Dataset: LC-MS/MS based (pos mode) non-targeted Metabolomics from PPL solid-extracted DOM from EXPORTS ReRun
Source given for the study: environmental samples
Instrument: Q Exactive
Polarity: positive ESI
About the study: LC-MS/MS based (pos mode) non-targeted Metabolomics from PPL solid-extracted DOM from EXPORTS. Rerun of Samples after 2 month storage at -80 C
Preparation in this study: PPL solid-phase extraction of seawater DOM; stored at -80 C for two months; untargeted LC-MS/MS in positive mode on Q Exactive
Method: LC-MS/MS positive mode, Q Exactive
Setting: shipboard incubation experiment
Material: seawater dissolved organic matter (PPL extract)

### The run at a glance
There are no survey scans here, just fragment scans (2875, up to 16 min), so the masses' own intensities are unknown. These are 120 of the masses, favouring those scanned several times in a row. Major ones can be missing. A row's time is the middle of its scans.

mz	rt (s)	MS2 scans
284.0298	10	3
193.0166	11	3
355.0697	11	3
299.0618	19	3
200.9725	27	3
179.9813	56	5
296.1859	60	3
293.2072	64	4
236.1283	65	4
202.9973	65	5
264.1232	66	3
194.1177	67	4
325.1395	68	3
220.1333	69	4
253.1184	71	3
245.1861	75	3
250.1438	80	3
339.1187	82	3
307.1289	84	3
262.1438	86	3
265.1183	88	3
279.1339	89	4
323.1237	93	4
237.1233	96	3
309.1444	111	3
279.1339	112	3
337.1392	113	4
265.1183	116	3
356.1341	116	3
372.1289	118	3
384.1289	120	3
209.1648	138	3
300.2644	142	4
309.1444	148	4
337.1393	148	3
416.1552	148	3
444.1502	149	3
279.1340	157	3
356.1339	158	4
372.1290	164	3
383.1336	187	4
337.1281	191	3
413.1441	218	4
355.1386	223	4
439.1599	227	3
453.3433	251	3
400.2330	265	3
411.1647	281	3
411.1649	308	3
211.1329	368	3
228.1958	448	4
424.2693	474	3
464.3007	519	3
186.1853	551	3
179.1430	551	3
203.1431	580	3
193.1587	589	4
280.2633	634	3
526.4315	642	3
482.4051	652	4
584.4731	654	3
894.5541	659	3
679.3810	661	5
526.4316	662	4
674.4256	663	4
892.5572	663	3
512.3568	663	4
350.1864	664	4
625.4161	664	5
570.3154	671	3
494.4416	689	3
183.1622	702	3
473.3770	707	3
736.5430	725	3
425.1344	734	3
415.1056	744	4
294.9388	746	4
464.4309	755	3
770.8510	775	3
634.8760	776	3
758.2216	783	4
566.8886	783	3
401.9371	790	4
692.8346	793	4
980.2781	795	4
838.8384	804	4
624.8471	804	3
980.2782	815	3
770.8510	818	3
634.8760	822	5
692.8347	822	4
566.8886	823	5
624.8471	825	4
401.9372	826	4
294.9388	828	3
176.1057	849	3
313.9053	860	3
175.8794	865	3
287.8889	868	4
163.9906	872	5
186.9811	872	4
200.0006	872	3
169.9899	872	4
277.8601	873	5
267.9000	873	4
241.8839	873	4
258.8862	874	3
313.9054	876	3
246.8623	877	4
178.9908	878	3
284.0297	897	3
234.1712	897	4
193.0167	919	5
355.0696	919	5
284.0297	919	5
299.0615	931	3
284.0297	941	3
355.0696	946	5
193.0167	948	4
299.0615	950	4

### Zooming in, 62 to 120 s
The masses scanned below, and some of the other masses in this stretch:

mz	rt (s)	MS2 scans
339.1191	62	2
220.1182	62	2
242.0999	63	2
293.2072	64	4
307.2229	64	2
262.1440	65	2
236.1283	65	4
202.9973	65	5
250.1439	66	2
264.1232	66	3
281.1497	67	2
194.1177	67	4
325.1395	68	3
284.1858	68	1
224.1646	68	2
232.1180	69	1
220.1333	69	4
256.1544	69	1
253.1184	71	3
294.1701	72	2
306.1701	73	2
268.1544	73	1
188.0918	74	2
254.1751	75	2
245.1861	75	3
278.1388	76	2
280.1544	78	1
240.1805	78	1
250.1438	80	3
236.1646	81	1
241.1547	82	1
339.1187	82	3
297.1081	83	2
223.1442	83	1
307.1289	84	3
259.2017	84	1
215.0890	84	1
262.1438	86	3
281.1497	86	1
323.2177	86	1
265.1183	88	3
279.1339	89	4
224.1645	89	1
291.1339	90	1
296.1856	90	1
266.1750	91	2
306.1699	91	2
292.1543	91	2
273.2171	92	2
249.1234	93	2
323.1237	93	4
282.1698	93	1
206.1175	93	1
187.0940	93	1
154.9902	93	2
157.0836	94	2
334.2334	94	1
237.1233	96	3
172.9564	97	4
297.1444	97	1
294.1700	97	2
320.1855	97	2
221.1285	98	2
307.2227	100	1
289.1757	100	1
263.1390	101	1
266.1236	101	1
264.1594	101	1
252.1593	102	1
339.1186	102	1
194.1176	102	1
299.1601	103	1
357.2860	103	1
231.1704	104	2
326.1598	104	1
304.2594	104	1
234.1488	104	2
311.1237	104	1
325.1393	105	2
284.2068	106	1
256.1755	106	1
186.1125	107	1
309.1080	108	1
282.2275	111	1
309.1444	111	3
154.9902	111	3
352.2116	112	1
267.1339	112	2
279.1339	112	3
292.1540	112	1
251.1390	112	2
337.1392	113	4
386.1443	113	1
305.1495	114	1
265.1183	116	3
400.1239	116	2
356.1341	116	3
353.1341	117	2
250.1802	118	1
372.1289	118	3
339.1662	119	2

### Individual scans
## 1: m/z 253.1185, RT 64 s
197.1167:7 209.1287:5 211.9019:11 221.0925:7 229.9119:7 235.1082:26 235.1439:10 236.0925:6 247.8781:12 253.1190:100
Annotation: Best ion formula, uncertain: C12H17N2O4+.

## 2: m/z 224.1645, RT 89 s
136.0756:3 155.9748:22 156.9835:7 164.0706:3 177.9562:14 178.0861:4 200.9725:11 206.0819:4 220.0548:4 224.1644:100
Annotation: Best ion formula, uncertain: C13H22NO2+. A better scan would help confirm this.

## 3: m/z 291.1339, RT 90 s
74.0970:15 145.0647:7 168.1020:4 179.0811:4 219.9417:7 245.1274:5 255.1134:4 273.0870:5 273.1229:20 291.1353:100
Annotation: Composition C15H19N2O4+; not identified further.

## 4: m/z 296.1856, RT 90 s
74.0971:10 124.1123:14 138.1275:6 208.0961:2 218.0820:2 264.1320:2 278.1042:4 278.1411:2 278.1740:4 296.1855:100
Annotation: Best ion formula, uncertain: C16H26NO4+.
Peak formulas, by exact mass: 74.0971 C4H12N+; 124.1123 C8H14N+; 138.1275 C9H16N+; 296.1855 precursor

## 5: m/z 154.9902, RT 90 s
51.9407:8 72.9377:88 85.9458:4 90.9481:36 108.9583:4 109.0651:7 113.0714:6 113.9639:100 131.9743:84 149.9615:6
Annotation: Reads as inorganic or metal-containing ion.

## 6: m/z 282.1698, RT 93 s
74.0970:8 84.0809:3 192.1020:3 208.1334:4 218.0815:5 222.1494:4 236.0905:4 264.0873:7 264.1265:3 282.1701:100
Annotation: Composition C15H24NO4+; not identified further.

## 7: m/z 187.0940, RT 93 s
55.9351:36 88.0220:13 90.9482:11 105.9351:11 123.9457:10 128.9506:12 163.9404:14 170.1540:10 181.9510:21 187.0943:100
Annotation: Composition C7H16NaO4+; not identified further. Another ion of the same compound would help confirm this. Some main peaks are unassigned, so the spectrum may be mixed.

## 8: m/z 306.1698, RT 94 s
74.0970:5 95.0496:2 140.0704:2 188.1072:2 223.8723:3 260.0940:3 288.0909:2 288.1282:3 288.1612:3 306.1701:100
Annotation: Best ion formula, uncertain: C17H24NO4+.

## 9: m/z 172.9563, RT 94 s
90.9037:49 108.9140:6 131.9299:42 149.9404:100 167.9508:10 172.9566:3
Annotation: Reads as inorganic or metal-containing ion.

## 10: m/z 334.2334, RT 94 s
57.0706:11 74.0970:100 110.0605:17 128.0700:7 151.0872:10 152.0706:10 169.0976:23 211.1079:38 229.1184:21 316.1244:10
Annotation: Small ions: 110.0605 C6H8NO+, 74.0970 C4H12N+. Candidate ion formulas, none certain: C15H32N3O5+ 0.22.

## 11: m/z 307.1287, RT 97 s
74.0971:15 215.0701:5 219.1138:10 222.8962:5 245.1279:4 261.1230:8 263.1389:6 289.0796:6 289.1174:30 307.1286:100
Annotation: Composition C15H19N2O5+; not identified further. A better scan would help confirm this.

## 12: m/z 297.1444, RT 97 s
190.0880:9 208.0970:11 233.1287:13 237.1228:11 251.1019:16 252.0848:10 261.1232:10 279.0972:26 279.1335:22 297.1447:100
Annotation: Best ion formula, uncertain: C14H21N2O5+. A better scan would help confirm this.

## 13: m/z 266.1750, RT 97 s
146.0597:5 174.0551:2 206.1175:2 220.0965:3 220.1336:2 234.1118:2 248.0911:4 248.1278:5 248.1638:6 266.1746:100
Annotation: Best ion formula, uncertain: C15H24NO3+.

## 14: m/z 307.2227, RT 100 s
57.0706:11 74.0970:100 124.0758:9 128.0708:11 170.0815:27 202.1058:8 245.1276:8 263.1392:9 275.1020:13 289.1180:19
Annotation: Small ions: 74.0970 C4H12N+.

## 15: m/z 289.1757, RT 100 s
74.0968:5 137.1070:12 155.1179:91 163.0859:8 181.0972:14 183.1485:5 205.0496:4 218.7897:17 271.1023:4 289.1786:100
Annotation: Candidate ion formulas, none certain: C13H25N2O5+ 0.70. Top candidate: [M+H]+ of C13H24N2O5. Under C13H25N2O5+: fragment formulas: 155.1179 C8H15N2O+, 137.1070 C8H13N2+, 74.0968 C4H12N+.

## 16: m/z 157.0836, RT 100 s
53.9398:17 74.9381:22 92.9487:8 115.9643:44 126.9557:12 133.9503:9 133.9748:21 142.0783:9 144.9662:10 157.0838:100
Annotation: Unassigned.

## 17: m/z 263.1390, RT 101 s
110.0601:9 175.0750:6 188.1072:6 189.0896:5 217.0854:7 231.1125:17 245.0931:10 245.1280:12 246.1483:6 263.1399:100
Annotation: Best ion formula, uncertain: C14H19N2O3+.
Peak formulas, by exact mass: 110.0601 C6H8NO+; 175.0750 C11H11O2+ (C3H8N2O lost); 188.1072 C12H14NO+ (C2H5NO2 lost); 217.0854 C13H13O3+ (CH6N2 lost); 231.1125 C13H15N2O2+ (CH4O lost); 263.1399 precursor

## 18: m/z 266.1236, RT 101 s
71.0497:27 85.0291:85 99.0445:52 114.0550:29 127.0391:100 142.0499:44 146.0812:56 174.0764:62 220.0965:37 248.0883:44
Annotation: Small ions: 174.0764 C7H12NO4+, 146.0812 C6H12NO3+, 114.0550 C5H8NO2+, 99.0445 C5H7O2+, 85.0291 C4H5O2+, 71.0497 C4H7O+.

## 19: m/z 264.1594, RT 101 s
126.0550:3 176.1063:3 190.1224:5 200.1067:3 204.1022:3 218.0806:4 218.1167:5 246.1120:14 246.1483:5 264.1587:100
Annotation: Best ion formula, uncertain: C15H22NO3+.

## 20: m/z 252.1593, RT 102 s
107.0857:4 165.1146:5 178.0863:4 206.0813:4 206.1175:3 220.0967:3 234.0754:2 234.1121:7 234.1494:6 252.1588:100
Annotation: Composition C14H22NO3+; not identified further.
Peak formulas, by exact mass: 107.0857 C8H11+; 165.1146 C10H15NO+•; 178.0863 C10H12NO2+ (C4H10O lost); 206.1175 C12H16NO2+ (C2H6O lost); 234.1494 C14H20NO2+ (H2O lost); 252.1588 precursor

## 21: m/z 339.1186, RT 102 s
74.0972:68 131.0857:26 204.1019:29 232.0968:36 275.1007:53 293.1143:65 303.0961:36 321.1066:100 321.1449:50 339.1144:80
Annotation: Likely formula C15H18N2O7 ([M+H]+, ion C15H19N2O7+). A better scan would help confirm this.
Peak formulas, by exact mass: 74.0972 C4H12N+; 131.0857 C10H11+; 204.1019 C12H14NO2+; 232.0968 C13H14NO3+; 275.1007 C11H17NO7+•; 293.1143 C14H17N2O5+ (CH2O2 lost)
Possible structures for C15H18N2O7 [M+H]+ (probability): COc1cc(N2C(=O)NC(CCC(=O)O)C2=O)cc(OC)c1OC: 0.15; not listed: 0.85

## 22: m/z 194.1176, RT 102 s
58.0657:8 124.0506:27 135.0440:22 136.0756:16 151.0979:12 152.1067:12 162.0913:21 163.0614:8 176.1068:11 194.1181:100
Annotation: Composition C11H16NO2+; not identified further.
Peak formulas, by exact mass: 58.0657 C3H8N+; 135.0440 C8H7O2+ (C3H9N lost); 136.0756 C8H10NO+ (C3H6O lost); 152.1067 C9H14NO+ (C2H2O lost); 162.0913 C10H12NO+ (CH4O lost); 176.1068 C11H14NO+ (H2O lost); 194.1181 precursor

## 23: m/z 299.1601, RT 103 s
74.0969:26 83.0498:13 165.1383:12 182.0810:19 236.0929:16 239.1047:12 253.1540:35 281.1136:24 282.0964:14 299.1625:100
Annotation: Best ion formula, uncertain: C14H23N2O5+.
Peak formulas, by exact mass: 74.0969 C4H12N+; 83.0498 C5H7O+; 165.1383 C10H17N2+; 182.0810 C9H12NO3+; 236.0929 C12H14NO4+; 299.1625 precursor

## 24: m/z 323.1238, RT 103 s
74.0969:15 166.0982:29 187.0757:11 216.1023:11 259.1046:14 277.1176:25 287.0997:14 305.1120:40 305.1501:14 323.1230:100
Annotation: Composition C15H19N2O6+; not identified further. A better scan would help confirm this.

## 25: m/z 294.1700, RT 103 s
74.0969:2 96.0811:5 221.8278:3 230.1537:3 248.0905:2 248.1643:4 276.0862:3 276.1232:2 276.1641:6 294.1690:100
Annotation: Best ion formula, uncertain: C16H24NO4+.
Peak formulas, by exact mass: 74.0969 C4H12N+; 96.0811 C6H10N+; 230.1537 C15H20NO+ (CH2O2 + H2O lost); 248.1643 C15H22NO2+ (CH2O2 lost); 294.1690 precursor

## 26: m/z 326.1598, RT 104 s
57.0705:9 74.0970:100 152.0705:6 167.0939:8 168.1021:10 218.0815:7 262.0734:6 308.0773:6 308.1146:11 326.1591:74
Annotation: Best ion formula, uncertain: C16H24NO6+. This spectrum alone may not be enough to confirm it.
Peak formulas, by exact mass: 57.0705 C4H9+; 74.0970 C4H12N+; 152.0705 C8H10NO2+; 168.1021 C9H14NO2+; 326.1591 precursor

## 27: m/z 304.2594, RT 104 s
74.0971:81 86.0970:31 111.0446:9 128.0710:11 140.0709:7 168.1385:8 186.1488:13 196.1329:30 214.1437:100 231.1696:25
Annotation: Best ion formula, uncertain: C15H34N3O3+. A better scan would help confirm this.

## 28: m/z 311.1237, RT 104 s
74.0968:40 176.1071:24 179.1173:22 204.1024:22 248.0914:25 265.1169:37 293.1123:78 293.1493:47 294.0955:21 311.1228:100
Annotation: Likely formula C14H18N2O6 ([M+H]+, ion C14H19N2O6+). A better scan would help confirm this.
Peak formulas, by exact mass: 74.0968 C4H12N+; 176.1071 C11H14NO+; 179.1173 C10H15N2O+; 204.1024 C12H14NO2+; 248.0914 C13H14NO4+ (CH5NO2 lost); 311.1228 precursor
Possible structures for C14H18N2O6 [M+H]+ (probability): NC(=O)CCC(NC(Cc1ccc(O)cc1)C(=O)O)C(=O)O: 0.16; O=C(O)CCCCN=CC=C1C=C(C(=O)O)NC(C(=O)O)C1: 0.03; not listed: 0.81

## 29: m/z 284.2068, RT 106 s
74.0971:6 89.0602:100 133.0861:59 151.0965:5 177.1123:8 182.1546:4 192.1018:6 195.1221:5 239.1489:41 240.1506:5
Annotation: Likely formula C12H26O6 ([M+NH4]+, ion C12H30NO6+). Likely class: Organooxygen compounds.
Peak formulas, by exact mass: 89.0602 C4H9O2+; 133.0861 C6H13O3+; 151.0965 C6H15O4+; 182.1546 C11H20NO+; 239.1489 C10H23O6+ (C2H7N lost)
Possible structures for C12H26O6 [M+NH4]+ (probability): 3,6,9,12,15-Pentaoxaheptadecan-1-ol, CCOCCOCCOCCOCCOCCO: 0.41; not listed: 0.59

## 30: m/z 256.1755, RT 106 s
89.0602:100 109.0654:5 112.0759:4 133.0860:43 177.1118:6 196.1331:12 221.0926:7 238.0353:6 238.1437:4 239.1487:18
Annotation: [M+NH4]+ of C10H22O6, probably pentaethylene glycol, OCCOCCOCCOCCOCCO. Likely class: Organooxygen compounds.
Peak formulas, by exact mass: 89.0602 C4H9O2+ (*CCOCCO); 109.0654 C7H9O+; 133.0860 C6H13O3+ (*CCOCCOCCO); 177.1118 C8H17O4+ (*CCOCCOCCOCCO); 239.1487 C10H23O6+ (NH3 lost)
Possible structures for C10H22O6 [M+NH4]+ (probability): pentaethylene glycol, OCCOCCOCCOCCOCCO: 0.87; not listed: 0.13

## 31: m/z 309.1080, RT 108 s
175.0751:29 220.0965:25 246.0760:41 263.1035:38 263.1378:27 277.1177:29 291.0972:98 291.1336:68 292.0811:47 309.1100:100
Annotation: Likely formula C14H16N2O6 ([M+H]+, ion C14H17N2O6+).
Peak formulas, by exact mass: 175.0751 C11H11O2+; 220.0965 C12H14NO3+ (C2H3NO3 lost); 246.0760 C13H12NO4+ (CH5NO2 lost); 263.1035 C13H15N2O4+ (CH2O2 lost); 291.0972 C14H15N2O5+ (H2O lost); 309.1100 precursor
Possible structures for C14H16N2O6 [M+H]+ (probability): Indicaxanthin, O=C([O-])C1=CC(=CC=[N+]2CCCC2C(=O)O)CC(C(=O)O)N1: 0.10; not listed: 0.90

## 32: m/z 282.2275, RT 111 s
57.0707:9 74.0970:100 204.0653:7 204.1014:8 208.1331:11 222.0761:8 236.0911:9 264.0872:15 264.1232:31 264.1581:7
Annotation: Small ions: 74.0970 C4H12N+.

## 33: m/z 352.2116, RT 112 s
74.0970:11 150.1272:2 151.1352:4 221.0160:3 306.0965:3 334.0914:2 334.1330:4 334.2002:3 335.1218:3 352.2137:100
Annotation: Best ion formula, uncertain: C19H30NO5+.

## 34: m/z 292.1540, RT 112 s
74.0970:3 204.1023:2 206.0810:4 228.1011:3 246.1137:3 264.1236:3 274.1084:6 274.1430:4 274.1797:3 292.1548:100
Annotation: Best ion formula, uncertain: C16H22NO4+.

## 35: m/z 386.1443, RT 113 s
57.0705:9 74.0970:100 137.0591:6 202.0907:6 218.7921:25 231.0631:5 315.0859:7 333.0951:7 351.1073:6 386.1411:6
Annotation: Best ion formula, uncertain: C17H24NO9+. Another ion of the same compound would help confirm this.
Peak formulas, by exact mass: 57.0705 C4H9+; 74.0970 C4H12N+; 137.0591 C8H9O2+; 351.1073 C17H19O8+ (H2O + NH3 lost); 386.1411 precursor

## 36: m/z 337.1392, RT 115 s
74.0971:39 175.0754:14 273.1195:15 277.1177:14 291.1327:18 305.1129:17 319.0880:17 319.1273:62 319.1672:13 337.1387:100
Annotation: Likely formula C16H20N2O6 ([M+H]+, ion C16H21N2O6+). A better scan would help confirm this.
Peak formulas, by exact mass: 74.0971 C4H12N+; 175.0754 C11H11O2+; 337.1387 precursor

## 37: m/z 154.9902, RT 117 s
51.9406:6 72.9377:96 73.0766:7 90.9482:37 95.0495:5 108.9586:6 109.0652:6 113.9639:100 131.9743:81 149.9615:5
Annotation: Reads as inorganic or metal-containing ion.

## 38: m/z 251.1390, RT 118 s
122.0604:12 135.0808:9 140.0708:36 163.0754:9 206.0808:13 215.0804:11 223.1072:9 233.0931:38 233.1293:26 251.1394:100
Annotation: Composition C13H19N2O3+; not identified further.
Peak formulas, by exact mass: 122.0604 C7H8NO+; 135.0808 C9H11O+; 140.0708 C7H10NO2+; 163.0754 C10H11O2+ (C3H8N2O lost); 206.0808 C11H12NO3+ (C2H7N lost); 233.1293 C13H17N2O2+ (H2O lost); 251.1394 precursor

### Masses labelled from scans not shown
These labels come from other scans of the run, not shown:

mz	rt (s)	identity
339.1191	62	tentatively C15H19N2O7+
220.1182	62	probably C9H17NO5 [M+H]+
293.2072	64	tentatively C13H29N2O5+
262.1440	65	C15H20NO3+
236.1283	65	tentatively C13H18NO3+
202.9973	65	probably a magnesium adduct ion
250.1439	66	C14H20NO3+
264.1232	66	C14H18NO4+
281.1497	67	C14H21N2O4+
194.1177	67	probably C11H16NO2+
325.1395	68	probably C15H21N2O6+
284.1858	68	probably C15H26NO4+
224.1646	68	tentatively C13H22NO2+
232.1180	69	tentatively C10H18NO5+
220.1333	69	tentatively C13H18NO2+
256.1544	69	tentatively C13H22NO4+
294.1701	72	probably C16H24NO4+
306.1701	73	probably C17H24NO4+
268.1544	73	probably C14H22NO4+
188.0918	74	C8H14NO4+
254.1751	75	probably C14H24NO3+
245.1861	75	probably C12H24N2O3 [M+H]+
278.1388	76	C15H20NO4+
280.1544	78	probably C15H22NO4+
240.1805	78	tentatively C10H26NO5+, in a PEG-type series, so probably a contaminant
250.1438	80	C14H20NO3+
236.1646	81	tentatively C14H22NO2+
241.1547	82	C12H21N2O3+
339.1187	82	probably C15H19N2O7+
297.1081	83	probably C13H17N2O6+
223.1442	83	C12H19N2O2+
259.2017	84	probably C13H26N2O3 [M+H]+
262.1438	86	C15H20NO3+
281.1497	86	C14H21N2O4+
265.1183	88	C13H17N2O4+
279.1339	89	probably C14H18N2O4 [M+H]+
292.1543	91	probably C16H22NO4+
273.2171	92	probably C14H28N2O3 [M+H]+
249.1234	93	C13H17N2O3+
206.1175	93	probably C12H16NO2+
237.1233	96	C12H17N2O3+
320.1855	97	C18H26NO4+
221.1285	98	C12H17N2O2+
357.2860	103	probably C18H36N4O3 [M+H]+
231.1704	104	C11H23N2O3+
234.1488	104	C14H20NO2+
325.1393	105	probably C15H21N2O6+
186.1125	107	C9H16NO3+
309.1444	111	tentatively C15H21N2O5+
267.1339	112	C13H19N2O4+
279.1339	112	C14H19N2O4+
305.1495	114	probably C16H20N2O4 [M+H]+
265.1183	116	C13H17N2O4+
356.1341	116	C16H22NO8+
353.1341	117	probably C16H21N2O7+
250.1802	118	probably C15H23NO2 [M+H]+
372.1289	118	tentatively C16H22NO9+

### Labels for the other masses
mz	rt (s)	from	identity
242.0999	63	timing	probably [M+Na]+ of the molecule that gives 220.1182 (C9H17NO5)
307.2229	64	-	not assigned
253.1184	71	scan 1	tentatively C12H17N2O4+
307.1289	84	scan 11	probably C15H19N2O5+
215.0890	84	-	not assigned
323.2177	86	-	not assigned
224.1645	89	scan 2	tentatively C13H22NO2+
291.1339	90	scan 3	probably C15H19N2O4+
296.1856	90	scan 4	tentatively C16H26NO4+
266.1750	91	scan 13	tentatively C15H24NO3+
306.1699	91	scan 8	tentatively C17H24NO4+
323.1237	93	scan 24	probably C15H19N2O6+
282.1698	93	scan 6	probably C15H24NO4+
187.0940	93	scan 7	probably C7H16NaO4+ (the spectrum may be mixed)
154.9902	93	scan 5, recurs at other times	probably an inorganic or metal-containing ion (perhaps background, or a peak's tail)
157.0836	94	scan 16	not assigned
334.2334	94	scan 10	not assigned
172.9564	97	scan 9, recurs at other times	probably an inorganic or metal-containing ion (perhaps background, or a peak's tail)
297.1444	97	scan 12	tentatively C14H21N2O5+
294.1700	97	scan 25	tentatively C16H24NO4+
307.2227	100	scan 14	not assigned
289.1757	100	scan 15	not assigned
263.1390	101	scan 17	tentatively C14H19N2O3+
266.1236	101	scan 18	not assigned
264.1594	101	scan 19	tentatively C15H22NO3+
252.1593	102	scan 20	C14H22NO3+
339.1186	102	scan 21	probably C15H18N2O7 [M+H]+
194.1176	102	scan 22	C11H16NO2+
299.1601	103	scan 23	tentatively C14H23N2O5+
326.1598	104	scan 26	tentatively C16H24NO6+
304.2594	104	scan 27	tentatively C15H34N3O3+
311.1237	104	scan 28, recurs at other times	probably C14H18N2O6 [M+H]+ (perhaps background, or a peak's tail)
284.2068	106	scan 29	probably C12H26O6 [M+NH4]+, in a PEG-type series, so probably a contaminant
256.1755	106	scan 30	likely pentaethylene glycol, C10H22O6 [M+NH4]+, usually a lab contaminant
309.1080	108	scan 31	probably C14H16N2O6 [M+H]+
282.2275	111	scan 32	not assigned
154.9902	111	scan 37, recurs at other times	probably an inorganic or metal-containing ion (perhaps background, or a peak's tail)
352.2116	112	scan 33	tentatively C19H30NO5+
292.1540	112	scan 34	tentatively C16H22NO4+
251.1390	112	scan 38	C13H19N2O3+
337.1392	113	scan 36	probably C16H20N2O6 [M+H]+
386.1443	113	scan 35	tentatively C17H24NO9+
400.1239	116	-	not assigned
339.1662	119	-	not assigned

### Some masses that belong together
- At 62 s, 2 masses probably come from one molecule, C9H17NO5: 220.1182 [M+H]+ and 242.0999 [M+Na]+.